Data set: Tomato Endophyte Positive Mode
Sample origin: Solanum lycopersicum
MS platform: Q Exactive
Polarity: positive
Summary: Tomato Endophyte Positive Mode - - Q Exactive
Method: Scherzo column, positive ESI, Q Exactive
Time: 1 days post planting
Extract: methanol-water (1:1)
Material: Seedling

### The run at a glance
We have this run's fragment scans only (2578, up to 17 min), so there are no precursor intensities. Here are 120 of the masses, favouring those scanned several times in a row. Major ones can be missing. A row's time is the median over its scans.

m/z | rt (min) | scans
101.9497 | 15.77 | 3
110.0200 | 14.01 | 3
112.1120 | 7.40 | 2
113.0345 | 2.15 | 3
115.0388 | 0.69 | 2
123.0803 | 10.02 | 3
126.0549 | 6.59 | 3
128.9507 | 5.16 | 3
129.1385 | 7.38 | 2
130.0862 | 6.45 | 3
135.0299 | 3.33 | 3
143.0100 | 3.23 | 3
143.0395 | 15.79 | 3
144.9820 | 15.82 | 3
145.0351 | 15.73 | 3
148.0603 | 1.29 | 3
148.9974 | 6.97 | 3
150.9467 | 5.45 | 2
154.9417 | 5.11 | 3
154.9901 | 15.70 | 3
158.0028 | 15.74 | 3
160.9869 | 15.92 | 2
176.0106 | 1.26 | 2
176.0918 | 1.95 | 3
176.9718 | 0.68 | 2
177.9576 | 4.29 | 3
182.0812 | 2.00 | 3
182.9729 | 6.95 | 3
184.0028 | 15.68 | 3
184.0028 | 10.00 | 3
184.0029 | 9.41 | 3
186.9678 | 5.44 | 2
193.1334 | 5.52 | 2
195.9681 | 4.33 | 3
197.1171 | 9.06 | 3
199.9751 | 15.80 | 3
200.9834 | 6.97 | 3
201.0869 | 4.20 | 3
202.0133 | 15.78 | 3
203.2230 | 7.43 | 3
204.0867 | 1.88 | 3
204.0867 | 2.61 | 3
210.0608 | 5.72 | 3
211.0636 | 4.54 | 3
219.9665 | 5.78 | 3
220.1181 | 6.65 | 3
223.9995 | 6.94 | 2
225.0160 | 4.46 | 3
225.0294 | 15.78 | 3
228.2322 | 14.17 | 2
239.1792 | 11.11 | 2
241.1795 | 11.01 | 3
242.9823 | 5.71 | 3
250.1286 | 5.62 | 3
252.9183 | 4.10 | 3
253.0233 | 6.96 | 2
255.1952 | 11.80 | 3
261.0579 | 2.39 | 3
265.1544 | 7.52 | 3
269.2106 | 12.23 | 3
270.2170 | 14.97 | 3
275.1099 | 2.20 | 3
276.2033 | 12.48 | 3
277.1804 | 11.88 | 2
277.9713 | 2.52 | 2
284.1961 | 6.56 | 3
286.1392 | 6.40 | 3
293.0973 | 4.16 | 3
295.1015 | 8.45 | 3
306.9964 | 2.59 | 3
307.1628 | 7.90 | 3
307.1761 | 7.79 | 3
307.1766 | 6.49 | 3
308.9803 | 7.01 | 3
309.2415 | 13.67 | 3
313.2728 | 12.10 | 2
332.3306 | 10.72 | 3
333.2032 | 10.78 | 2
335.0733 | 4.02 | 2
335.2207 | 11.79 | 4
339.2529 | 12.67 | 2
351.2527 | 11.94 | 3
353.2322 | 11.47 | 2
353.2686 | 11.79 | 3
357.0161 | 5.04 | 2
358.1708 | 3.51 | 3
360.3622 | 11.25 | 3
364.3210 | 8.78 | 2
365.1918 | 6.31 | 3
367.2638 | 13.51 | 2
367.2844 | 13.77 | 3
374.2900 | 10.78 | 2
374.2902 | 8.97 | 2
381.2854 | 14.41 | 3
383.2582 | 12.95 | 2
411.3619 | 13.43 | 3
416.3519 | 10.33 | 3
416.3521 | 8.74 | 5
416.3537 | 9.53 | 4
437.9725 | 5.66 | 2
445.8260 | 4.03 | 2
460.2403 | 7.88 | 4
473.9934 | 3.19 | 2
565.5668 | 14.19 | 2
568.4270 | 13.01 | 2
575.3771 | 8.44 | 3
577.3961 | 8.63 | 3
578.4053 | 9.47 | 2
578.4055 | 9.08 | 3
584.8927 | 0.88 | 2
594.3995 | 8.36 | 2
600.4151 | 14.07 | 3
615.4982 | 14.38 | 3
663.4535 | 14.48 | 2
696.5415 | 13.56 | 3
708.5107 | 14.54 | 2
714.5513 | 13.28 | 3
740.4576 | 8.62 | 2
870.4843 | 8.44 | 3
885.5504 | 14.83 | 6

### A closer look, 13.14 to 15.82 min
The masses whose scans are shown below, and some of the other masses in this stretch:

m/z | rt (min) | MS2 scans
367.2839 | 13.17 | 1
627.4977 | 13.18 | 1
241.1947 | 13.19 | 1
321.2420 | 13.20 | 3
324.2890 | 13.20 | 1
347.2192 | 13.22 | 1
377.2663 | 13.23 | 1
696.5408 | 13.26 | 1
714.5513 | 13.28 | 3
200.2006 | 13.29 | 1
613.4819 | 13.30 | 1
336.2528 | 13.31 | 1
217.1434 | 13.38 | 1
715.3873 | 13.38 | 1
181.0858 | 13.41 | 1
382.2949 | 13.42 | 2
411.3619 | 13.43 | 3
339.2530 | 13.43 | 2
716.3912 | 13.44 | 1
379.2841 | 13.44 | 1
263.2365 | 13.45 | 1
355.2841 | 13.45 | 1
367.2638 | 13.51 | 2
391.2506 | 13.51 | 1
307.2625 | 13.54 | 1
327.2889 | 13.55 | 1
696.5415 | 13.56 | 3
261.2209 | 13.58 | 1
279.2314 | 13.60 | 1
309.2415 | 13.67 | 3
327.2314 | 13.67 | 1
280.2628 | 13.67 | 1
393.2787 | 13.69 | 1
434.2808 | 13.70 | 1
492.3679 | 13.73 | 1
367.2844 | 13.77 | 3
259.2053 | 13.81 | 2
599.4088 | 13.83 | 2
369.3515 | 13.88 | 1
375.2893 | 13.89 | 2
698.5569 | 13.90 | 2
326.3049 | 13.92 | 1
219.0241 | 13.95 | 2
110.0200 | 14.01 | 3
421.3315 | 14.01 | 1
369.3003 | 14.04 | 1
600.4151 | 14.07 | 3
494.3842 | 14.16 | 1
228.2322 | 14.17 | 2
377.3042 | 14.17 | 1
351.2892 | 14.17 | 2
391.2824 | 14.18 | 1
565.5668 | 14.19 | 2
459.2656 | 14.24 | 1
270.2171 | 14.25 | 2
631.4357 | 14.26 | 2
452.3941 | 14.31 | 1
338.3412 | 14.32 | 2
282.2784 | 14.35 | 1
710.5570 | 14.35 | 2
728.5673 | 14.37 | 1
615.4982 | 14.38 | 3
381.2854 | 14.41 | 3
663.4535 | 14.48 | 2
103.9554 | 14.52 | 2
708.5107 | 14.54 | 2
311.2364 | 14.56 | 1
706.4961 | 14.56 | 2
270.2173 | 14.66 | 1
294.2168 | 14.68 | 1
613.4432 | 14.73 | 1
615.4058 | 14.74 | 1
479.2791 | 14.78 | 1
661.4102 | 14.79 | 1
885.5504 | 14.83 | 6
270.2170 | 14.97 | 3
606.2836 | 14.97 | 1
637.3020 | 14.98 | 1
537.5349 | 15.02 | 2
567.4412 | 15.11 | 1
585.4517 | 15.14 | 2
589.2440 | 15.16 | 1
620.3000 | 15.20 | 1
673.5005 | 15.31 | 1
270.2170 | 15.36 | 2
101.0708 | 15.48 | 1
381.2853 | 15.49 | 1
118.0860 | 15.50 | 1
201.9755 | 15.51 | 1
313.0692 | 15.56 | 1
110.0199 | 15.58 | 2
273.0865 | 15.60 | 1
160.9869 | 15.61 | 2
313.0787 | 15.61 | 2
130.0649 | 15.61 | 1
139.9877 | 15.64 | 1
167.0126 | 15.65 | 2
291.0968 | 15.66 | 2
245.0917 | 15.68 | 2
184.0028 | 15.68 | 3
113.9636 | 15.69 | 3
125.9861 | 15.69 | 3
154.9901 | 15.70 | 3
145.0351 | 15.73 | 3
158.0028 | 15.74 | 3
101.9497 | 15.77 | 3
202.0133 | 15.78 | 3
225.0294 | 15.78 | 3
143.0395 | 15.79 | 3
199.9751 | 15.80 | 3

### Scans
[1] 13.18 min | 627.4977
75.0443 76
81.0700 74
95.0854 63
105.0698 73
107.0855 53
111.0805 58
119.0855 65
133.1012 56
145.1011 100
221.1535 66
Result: Best ion formula, uncertain: C40H67O5+. This ion alone may not settle the call.
Peaks:
- m/z 221.1535 C14H21O2+
- m/z 145.1011 C11H13+
- m/z 133.1012 C10H13+
- m/z 119.0855 C9H11+
- m/z 111.0805 C7H11O+
- m/z 107.0855 C8H11+
- m/z 105.0698 C8H9+
- m/z 95.0854 C7H11+
- m/z 81.0700 C6H9+
- m/z 75.0443 C3H7O2+

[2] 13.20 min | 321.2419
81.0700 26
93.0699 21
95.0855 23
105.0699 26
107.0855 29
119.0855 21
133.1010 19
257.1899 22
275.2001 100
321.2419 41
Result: Tentatively the lipid FA 18:4;O ethyl ester (C20H32O3, [M+H]+).
Peaks:
- m/z 321.2419 precursor
- m/z 275.2001 C18H27O2+
- m/z 257.1899 C18H25O+
- m/z 133.1010 C10H13+
- m/z 119.0855 C9H11+
- m/z 107.0855 C8H11+
- m/z 105.0699 C8H9+
- m/z 95.0855 C7H11+
- m/z 93.0699 C7H9+
- m/z 81.0700 C6H9+

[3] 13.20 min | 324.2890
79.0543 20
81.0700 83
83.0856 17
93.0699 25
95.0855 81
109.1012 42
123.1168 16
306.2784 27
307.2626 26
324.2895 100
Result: Likely formula C20H37NO2 ([M+H]+, ion C20H38NO2+).
Peaks:
- m/z 324.2895 precursor
- m/z 307.2626 C20H35O2+
- m/z 306.2784 C20H36NO+
- m/z 123.1168 C9H15+
- m/z 109.1012 C8H13+
- m/z 95.0855 C7H11+
- m/z 93.0699 C7H9+
- m/z 83.0856 C6H11+
- m/z 81.0700 C6H9+
- m/z 79.0543 C6H7+

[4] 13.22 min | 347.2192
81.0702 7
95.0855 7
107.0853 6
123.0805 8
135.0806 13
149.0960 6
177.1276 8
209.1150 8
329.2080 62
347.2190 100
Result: Best ion formula, uncertain: C19H32NaO4+.
Peaks:
- m/z 347.2190 precursor
- m/z 329.2080 C19H30NaO3+
- m/z 209.1150 C10H18NaO3+
- m/z 177.1276 C12H17O+
- m/z 149.0960 C10H13O+
- m/z 135.0806 C9H11O+
- m/z 123.0805 C8H11O+
- m/z 107.0853 C8H11+
- m/z 95.0855 C7H11+
- m/z 81.0702 C6H9+

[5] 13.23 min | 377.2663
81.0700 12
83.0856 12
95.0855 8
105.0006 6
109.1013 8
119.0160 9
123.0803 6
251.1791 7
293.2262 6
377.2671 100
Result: Likely formula C23H36O4 ([M+H]+, ion C23H37O4+). A better scan would help confirm this.
Peaks:
- m/z 377.2671 precursor
- m/z 293.2262 C22H29+
- m/z 123.0803 C8H11O+
- m/z 109.1013 C8H13+
- m/z 95.0855 C7H11+
- m/z 83.0856 C6H11+
- m/z 81.0700 C6H9+

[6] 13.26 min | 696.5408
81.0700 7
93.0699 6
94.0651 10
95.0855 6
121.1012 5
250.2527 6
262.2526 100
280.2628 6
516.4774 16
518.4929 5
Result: Tentatively the lipid HexCer 34:3;O2 (C40H73NO8, [M+H]+).
Peaks:
- m/z 518.4929 C34H64NO2+
- m/z 516.4774 C34H62NO2+
- m/z 280.2628 C18H34NO+
- m/z 262.2526 C18H32N+
- m/z 250.2527 C17H32N+
- m/z 121.1012 C9H13+
- m/z 95.0855 C7H11+
- m/z 94.0651 C6H8N+
- m/z 93.0699 C7H9+
- m/z 81.0700 C6H9+

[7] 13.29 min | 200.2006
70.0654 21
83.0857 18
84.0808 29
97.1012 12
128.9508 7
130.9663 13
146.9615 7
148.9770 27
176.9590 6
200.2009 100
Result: Likely formula C12H25NO ([M+H]+, ion C12H26NO+).
Peaks:
- m/z 200.2009 precursor
- m/z 97.1012 C7H13+
- m/z 84.0808 C5H10N+
- m/z 83.0857 C6H11+
- m/z 70.0654 C4H8N+

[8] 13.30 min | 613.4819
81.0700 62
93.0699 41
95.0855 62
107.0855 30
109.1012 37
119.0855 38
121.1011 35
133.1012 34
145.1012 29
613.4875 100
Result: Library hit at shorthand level: DG 36:6 | C39H64O5 | [M+H]+.
Peaks:
- m/z 613.4875 precursor
- m/z 145.1012 C11H13+
- m/z 133.1012 C10H13+
- m/z 121.1011 C9H13+
- m/z 119.0855 C9H11+
- m/z 109.1012 C8H13+
- m/z 107.0855 C8H11+
- m/z 95.0855 C7H11+
- m/z 93.0699 C7H9+
- m/z 81.0700 C6H9+

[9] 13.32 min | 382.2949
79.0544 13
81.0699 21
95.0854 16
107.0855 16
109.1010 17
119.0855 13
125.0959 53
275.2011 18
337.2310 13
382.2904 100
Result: Ranked ion formulas (unconfirmed): C22H40NO4+ 0.67. If C22H40NO4+: assigned product ions: 125.0959 C8H13O+, 119.0855 C9H11+, 109.1010 C8H13+, 107.0855 C8H11+, 95.0854 C7H11+, 81.0699 C6H9+, 79.0544 C6H7+. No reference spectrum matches. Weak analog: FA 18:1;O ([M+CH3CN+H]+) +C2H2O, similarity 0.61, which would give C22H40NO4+.

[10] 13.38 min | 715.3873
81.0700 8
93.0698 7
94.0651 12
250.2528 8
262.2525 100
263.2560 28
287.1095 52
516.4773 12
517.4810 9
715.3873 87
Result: Best ion formula, uncertain: C34H60NaO14+. Much of the strong signal is not assigned to this ion.

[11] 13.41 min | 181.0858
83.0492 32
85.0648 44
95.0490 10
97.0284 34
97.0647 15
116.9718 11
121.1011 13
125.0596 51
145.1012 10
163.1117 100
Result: The ion is C10H13O3+.
Peaks:
- m/z 125.0596 C7H9O2+
- m/z 97.0647 C6H9O+
- m/z 97.0284 C5H5O2+
- m/z 95.0490 C6H7O+
- m/z 85.0648 C5H9O+
- m/z 83.0492 C5H7O+

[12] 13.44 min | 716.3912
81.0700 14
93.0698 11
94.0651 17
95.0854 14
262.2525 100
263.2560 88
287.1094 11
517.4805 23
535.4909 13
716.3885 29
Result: Best ion formula, uncertain: C34H60NaO14+. The selected precursor is its M+1 isotope peak.

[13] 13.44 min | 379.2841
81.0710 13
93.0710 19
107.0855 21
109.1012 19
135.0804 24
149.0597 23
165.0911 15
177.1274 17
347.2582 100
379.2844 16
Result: Likely formula C23H38O4 ([M+H]+, ion C23H39O4+).
Peaks:
- m/z 379.2844 precursor
- m/z 347.2582 C22H35O3+
- m/z 177.1274 C12H17O+
- m/z 165.0911 C10H13O2+
- m/z 149.0597 C9H9O2+
- m/z 135.0804 C9H11O+
- m/z 109.1012 C8H13+
- m/z 107.0855 C8H11+

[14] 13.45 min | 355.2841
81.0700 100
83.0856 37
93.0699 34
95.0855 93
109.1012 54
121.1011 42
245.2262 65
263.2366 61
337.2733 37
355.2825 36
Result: Likely formula C21H38O4 ([M+H]+, ion C21H39O4+).
Peaks:
- m/z 355.2825 precursor
- m/z 337.2733 C21H37O3+
- m/z 263.2366 C18H31O+
- m/z 245.2262 C18H29+
- m/z 121.1011 C9H13+
- m/z 109.1012 C8H13+
- m/z 95.0855 C7H11+
- m/z 93.0699 C7H9+
- m/z 83.0856 C6H11+
- m/z 81.0700 C6H9+

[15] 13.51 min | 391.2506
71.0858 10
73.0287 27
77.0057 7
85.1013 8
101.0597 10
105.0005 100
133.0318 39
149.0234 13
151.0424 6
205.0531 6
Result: Likely formula C20H38O5S ([M+H]+, ion C20H39O5S+). Class: Carboxylic acids and derivatives.
Peaks:
- m/z 205.0531 C8H13O4S+
- m/z 151.0424 C5H11O3S+
- m/z 133.0318 C5H9O2S+
- m/z 105.0005 C3H5O2S+
- m/z 101.0597 C5H9O2+
- m/z 85.1013 C6H13+
- m/z 77.0057 C2H5OS+
- m/z 73.0287 C3H5O2+
- m/z 71.0858 C5H11+

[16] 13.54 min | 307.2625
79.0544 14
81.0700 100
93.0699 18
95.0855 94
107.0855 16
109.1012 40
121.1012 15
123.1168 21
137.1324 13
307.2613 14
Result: Likely formula C20H34O2 ([M+H]+, ion C20H35O2+). Class: Fatty Acyls.
Peaks:
- m/z 307.2613 precursor
- m/z 137.1324 C10H17+
- m/z 123.1168 C9H15+
- m/z 121.1012 C9H13+
- m/z 109.1012 C8H13+
- m/z 107.0855 C8H11+
- m/z 95.0855 C7H11+
- m/z 93.0699 C7H9+
- m/z 81.0700 C6H9+
- m/z 79.0544 C6H7+

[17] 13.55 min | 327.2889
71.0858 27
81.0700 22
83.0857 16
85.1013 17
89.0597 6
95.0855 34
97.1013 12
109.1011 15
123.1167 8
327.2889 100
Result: The ion is C20H39O3+. Class: Glycerolipids.
Peaks:
- m/z 327.2889 precursor
- m/z 123.1167 C9H15+
- m/z 109.1011 C8H13+
- m/z 97.1013 C7H13+
- m/z 95.0855 C7H11+
- m/z 85.1013 C6H13+
- m/z 83.0857 C6H11+
- m/z 81.0700 C6H9+
- m/z 71.0858 C5H11+

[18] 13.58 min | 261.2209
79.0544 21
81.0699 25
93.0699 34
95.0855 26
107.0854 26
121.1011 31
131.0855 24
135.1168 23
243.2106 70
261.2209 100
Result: Tentatively the lipid FA 18:3 (C18H30O2, [M+H-H2O]+).
Peaks:
- m/z 261.2209 precursor
- m/z 243.2106 C18H27+
- m/z 135.1168 C10H15+
- m/z 131.0855 C10H11+
- m/z 121.1011 C9H13+
- m/z 107.0854 C8H11+
- m/z 95.0855 C7H11+
- m/z 93.0699 C7H9+
- m/z 81.0699 C6H9+
- m/z 79.0544 C6H7+

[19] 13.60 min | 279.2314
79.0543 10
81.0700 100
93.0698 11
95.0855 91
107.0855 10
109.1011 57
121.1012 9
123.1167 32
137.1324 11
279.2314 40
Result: Appears at about the same time as scan 18, and the two masses fit one molecule, C18H30O2, as [M+H-H2O]+ there and [M+H]+ here. Lipid FA 18:3 (C18H30O2, [M+H]+), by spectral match. Double-bond position and branching are not determined. Compound class: fatty acid.
Peaks:
- m/z 279.2314 precursor
- m/z 137.1324 C10H17+
- m/z 123.1167 C9H15+
- m/z 121.1012 C9H13+
- m/z 109.1011 C8H13+
- m/z 107.0855 C8H11+
- m/z 95.0855 C7H11+
- m/z 93.0698 C7H9+
- m/z 81.0700 C6H9+
- m/z 79.0543 C6H7+

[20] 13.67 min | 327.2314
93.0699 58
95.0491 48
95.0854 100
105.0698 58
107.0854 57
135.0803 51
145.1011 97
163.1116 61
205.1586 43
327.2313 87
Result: Likely formula C22H30O2 ([M+H]+, ion C22H31O2+).
Peaks:
- m/z 327.2313 precursor
- m/z 205.1586 C14H21O+
- m/z 163.1116 C11H15O+
- m/z 145.1011 C11H13+
- m/z 135.0803 C9H11O+
- m/z 107.0854 C8H11+
- m/z 105.0698 C8H9+
- m/z 95.0854 C7H11+
- m/z 95.0491 C6H7O+
- m/z 93.0699 C7H9+

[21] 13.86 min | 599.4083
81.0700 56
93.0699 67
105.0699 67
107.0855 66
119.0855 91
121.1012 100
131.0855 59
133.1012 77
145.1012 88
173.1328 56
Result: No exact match. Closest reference: Antheraxanthin, CC(C=CC=C(C)C=CC1=C(C)CC(O)CC1(C)C)=CC=CC=C(C)C=CC=C(C)C=CC12OC1(C)CC(O)CC2(C)C ([M+H]+ 585.4302), shifted by +13.9793 (+O -H2). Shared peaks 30, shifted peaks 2. Likely C40H54O4, observed as [M+H]+. The formula is firmer than the structure.
Peaks:
- m/z 173.1328 C13H17+
- m/z 145.1012 C11H13+
- m/z 133.1012 C10H13+
- m/z 131.0855 C10H11+
- m/z 121.1012 C9H13+
- m/z 119.0855 C9H11+
- m/z 107.0855 C8H11+
- m/z 105.0699 C8H9+
- m/z 93.0699 C7H9+

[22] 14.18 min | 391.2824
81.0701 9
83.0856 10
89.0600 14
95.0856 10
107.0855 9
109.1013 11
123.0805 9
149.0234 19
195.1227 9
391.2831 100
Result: Best ion formula, uncertain: C22H40NaO4+. This ion alone may not settle the call.
Peaks:
- m/z 391.2831 precursor
- m/z 123.0805 C8H11O+
- m/z 109.1013 C8H13+
- m/z 107.0855 C8H11+
- m/z 95.0856 C7H11+
- m/z 83.0856 C6H11+
- m/z 81.0701 C6H9+

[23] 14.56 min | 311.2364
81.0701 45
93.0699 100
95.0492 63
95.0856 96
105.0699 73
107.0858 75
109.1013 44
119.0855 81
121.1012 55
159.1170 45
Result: The ion is C22H31O+.
Peaks:
- m/z 159.1170 C12H15+
- m/z 121.1012 C9H13+
- m/z 119.0855 C9H11+
- m/z 109.1013 C8H13+
- m/z 107.0858 C8H11+
- m/z 105.0699 C8H9+
- m/z 95.0856 C7H11+
- m/z 95.0492 C6H7O+
- m/z 93.0699 C7H9+
- m/z 81.0701 C6H9+

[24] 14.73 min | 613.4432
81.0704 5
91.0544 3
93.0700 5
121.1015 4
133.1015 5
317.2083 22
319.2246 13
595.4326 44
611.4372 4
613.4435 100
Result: Likely formula C36H62O6 ([M+Na]+, ion C36H62NaO6+).
Chance of each structure for C36H62O6 [M+Na]+:
- CCCCCC1OC1CC=CCCCCCCCC(=O)OOC(=O)CCCCCCCC=CCC1OC1CCCCC (in silico) (12%)
- none of these (88%)
Peaks:
- m/z 595.4326 C36H60NaO5+
- m/z 319.2246 C18H32NaO3+
- m/z 317.2083 C18H30NaO3+
- m/z 133.1015 C10H13+
- m/z 121.1015 C9H13+
- m/z 93.0700 C7H9+
- m/z 91.0544 C7H7+
- m/z 81.0704 C6H9+

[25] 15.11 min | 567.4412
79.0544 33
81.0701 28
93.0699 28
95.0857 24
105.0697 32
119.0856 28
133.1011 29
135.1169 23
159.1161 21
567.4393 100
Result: The ion is C37H59O4+.
Peaks:
- m/z 567.4393 precursor
- m/z 159.1161 C12H15+
- m/z 135.1169 C10H15+
- m/z 133.1011 C10H13+
- m/z 119.0856 C9H11+
- m/z 105.0697 C8H9+
- m/z 95.0857 C7H11+
- m/z 93.0699 C7H9+
- m/z 81.0701 C6H9+
- m/z 79.0544 C6H7+

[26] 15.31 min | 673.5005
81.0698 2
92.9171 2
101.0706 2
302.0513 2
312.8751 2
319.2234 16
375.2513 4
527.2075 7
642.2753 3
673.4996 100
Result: Fragments with one fitting formula: 101.0706 C4H9N2O+, 81.0698 C6H9+. Formula: undetermined. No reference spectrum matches.

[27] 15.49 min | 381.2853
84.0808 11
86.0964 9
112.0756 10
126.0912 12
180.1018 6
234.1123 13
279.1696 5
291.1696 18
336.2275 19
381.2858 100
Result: Precursor loses C2H7N to 336.2275. Fragments with one fitting formula: 86.0964 C5H12N+, 84.0808 C5H10N+. Possible markers: 86.0964 (leucine or isoleucine immonium), 84.0808 (lysine or pipecolate immonium). Ranked ion formulas (unconfirmed): C20H37N4O3+ 0.14. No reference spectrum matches.

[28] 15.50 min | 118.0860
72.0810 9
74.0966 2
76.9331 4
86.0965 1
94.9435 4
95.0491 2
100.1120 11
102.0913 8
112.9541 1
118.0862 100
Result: The ion is C5H12NO2+.

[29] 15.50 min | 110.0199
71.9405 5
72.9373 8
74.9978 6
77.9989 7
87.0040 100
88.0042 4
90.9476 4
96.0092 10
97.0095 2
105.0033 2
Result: Likely inorganic or metal-containing ion.

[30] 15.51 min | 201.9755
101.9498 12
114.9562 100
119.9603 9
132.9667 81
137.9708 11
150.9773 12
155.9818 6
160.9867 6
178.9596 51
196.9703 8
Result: Likely inorganic or metal-containing ion.

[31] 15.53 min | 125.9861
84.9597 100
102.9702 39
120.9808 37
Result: Likely calcium adduct ion: CaC3H4NO2+.

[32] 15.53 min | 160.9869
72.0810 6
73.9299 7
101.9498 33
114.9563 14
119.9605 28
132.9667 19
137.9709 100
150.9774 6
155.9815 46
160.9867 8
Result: Likely inorganic or metal-containing ion.

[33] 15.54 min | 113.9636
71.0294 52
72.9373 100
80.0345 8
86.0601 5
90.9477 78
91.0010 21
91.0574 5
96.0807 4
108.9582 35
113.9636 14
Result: Likely iron adduct ion: FeC2H4NO+.

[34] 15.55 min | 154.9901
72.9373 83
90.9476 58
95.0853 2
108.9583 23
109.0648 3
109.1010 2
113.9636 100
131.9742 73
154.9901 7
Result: Likely inorganic or metal-containing ion.

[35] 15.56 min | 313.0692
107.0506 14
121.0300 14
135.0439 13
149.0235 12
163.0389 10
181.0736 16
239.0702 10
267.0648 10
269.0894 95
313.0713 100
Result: Best ion formula, uncertain: C17H13O6+.

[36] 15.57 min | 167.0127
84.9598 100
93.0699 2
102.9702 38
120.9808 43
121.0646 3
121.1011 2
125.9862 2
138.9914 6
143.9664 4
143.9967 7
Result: Likely inorganic or metal-containing ion.

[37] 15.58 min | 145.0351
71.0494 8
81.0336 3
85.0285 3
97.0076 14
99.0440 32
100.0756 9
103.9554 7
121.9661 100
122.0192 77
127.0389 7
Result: Fragments with one fitting formula: 99.0440 C5H7O2+. Formula: undetermined. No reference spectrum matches.

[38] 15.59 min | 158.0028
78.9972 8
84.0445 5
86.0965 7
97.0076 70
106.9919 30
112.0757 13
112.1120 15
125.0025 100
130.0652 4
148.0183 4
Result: Formula: undetermined. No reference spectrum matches.

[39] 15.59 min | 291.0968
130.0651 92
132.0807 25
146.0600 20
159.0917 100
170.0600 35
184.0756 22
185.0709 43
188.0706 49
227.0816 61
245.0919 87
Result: [M+H]+ of C14H14N2O5; best candidate, uncertain: Malonyltryptophan, O=C(O)CC(=O)NC(Cc1c[nH]c2ccccc12)C(=O)O. Class: Carboxylic acids and derivatives.
Chance of each structure for C14H14N2O5 [M+H]+:
- Malonyltryptophan, O=C(O)CC(=O)NC(Cc1c[nH]c2ccccc12)C(=O)O (52%)
- none of these (48%)
Peaks:
- m/z 245.0919 C13H13N2O3+
- m/z 227.0816 C13H11N2O2+
- m/z 188.0706 C11H10NO2+
- m/z 185.0709 C11H9N2O+
- m/z 184.0756 C12H10NO+
- m/z 170.0600 C11H8NO+
- m/z 159.0917 C10H11N2+
- m/z 146.0600 C9H8NO+
- m/z 132.0807 C9H10N+
- m/z 130.0651 C9H8N+

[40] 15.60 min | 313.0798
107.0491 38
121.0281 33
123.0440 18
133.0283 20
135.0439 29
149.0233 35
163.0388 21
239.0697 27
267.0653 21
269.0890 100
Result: Elutes with scan 39, and the two masses fit one molecule, C14H14N2O5, as [M+H]+ there and [M+Na]+ here. From this scan alone: Fragments with one fitting formula: 123.0440 C7H7O2+, 107.0491 C7H7O+. Formula: undetermined. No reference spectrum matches.

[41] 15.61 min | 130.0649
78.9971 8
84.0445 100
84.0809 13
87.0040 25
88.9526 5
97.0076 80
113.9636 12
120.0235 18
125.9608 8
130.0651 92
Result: Best ion formula, uncertain: C9H8N+. Possibly formed in the source. Much of the strong signal is not assigned to this ion.

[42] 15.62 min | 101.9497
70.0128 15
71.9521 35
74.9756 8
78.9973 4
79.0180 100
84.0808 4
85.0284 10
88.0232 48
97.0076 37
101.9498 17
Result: Formula: undetermined. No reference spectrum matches.

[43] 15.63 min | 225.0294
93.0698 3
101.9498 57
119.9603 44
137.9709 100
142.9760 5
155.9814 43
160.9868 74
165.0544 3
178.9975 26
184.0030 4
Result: Likely inorganic or metal-containing ion.

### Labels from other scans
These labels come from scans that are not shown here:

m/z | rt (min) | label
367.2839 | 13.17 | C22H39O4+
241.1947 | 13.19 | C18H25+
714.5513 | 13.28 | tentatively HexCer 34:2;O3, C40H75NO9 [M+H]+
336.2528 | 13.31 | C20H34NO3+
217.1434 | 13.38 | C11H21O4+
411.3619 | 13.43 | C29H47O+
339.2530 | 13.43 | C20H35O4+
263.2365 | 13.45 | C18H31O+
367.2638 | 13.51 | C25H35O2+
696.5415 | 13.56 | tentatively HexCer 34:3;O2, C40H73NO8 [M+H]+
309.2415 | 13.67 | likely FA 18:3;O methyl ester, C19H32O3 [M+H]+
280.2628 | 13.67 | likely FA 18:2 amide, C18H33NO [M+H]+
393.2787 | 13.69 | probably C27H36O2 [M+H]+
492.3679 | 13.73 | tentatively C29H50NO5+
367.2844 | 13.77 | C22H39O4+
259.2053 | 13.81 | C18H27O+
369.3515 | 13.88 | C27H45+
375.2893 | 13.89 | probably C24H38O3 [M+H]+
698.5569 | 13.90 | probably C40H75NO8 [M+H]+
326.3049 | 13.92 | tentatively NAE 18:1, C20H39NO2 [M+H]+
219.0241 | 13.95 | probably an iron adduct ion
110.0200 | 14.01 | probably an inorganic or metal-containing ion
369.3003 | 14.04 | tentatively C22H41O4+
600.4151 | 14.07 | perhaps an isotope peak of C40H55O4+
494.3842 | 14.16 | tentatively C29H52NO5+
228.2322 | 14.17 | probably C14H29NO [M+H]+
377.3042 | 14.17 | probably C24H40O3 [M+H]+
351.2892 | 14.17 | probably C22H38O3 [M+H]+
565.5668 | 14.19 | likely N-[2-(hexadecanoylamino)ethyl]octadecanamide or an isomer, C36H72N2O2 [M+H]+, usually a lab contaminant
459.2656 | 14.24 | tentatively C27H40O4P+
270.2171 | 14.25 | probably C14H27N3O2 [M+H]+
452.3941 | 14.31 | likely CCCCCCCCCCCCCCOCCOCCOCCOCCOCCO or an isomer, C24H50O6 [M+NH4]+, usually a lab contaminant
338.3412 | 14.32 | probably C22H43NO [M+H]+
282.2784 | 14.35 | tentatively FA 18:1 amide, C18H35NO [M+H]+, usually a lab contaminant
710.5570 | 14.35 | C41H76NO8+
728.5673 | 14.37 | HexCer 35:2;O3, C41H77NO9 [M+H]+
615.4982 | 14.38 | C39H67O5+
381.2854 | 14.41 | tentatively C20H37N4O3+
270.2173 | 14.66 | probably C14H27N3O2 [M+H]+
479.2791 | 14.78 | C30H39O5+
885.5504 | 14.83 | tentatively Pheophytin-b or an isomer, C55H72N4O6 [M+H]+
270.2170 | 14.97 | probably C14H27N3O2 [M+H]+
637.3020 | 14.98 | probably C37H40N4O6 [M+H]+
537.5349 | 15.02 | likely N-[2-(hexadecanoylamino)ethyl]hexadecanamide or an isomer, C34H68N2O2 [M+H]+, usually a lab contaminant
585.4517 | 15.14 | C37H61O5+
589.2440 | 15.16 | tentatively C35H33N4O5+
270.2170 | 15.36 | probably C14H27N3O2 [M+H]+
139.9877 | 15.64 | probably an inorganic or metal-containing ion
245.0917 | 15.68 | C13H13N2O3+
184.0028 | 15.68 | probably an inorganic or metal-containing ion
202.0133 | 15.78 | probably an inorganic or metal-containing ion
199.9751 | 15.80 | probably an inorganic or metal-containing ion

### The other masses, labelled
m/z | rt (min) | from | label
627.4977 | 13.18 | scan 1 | tentatively C40H67O5+
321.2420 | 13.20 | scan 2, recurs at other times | tentatively FA 18:4;O ethyl ester, C20H32O3 [M+H]+ (perhaps background, or a peak's tail)
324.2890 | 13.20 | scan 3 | probably C20H37NO2 [M+H]+
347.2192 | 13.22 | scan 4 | tentatively C19H32NaO4+
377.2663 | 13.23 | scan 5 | probably C23H36O4 [M+H]+
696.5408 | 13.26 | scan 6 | tentatively HexCer 34:3;O2, C40H73NO8 [M+H]+
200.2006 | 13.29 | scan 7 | probably C12H25NO [M+H]+
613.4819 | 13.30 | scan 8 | putatively DG 36:6, C39H64O5 [M+H]+
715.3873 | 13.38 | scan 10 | tentatively C34H60NaO14+ (the spectrum may be mixed)
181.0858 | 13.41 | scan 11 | C10H13O3+
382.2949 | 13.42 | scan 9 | not assigned
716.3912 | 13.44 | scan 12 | perhaps an isotope peak of C34H60NaO14+
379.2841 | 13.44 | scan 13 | probably C23H38O4 [M+H]+
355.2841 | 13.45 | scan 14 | probably C21H38O4 [M+H]+
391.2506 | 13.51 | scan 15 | probably C20H38O5S [M+H]+
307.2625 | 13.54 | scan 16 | probably C20H34O2 [M+H]+
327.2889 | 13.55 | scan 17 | C20H39O3+
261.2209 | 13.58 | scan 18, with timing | probably [M+H-H2O]+ of the molecule that gives 279.2314 (putatively FA 18:3)
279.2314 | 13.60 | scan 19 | putatively FA 18:3, C18H30O2 [M+H]+
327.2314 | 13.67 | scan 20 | probably C22H30O2 [M+H]+
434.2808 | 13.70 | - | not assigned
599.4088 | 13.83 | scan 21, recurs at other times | probably C40H54O4 [M+H]+ (perhaps background, or a peak's tail)
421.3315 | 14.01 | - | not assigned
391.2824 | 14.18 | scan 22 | tentatively C22H40NaO4+
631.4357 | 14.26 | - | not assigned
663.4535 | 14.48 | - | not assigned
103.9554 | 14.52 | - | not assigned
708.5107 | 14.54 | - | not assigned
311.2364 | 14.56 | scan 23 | C22H31O+
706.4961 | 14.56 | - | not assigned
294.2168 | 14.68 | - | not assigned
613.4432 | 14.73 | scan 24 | probably C36H62O6 [M+Na]+
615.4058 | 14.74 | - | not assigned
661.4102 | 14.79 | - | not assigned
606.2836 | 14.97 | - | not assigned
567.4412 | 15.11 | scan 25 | C37H59O4+
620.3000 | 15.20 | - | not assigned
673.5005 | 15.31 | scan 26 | not assigned
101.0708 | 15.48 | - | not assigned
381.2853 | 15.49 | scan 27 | not assigned
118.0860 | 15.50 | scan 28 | probably C5H12NO2+
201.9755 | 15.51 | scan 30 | probably an inorganic or metal-containing ion
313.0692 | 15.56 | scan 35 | tentatively C17H13O6+
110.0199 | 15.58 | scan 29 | probably an inorganic or metal-containing ion
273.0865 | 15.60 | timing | probably [M+H-H2O]+ of the molecule that gives 291.0968 (tentatively Malonyltryptophan)
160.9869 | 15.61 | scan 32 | probably an inorganic or metal-containing ion
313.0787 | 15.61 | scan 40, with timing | probably [M+Na]+ of the molecule that gives 291.0968 (tentatively Malonyltryptophan)
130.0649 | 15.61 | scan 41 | tentatively C9H8N+ (the spectrum may be mixed)
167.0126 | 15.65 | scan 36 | probably an inorganic or metal-containing ion
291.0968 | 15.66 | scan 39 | tentatively Malonyltryptophan, C14H14N2O5 [M+H]+
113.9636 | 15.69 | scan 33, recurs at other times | probably an iron adduct ion (perhaps background, or a peak's tail)
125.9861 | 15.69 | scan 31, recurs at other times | probably a calcium adduct ion (perhaps background, or a peak's tail)
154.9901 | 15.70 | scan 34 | probably an inorganic or metal-containing ion
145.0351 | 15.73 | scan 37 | not assigned
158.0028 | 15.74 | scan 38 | not assigned
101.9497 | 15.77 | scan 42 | not assigned
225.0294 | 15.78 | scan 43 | probably an inorganic or metal-containing ion
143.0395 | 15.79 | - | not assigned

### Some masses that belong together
- At 13.60 min, 2 masses probably come from one molecule, putatively FA 18:3 (C18H30O2): 279.2314 [M+H]+ and 261.2209 [M+H-H2O]+.
- At 15.66 min, 3 masses probably come from one molecule, tentatively Malonyltryptophan (C14H14N2O5): 291.0968 [M+H]+, 313.0787 [M+Na]+ and 273.0865 [M+H-H2O]+.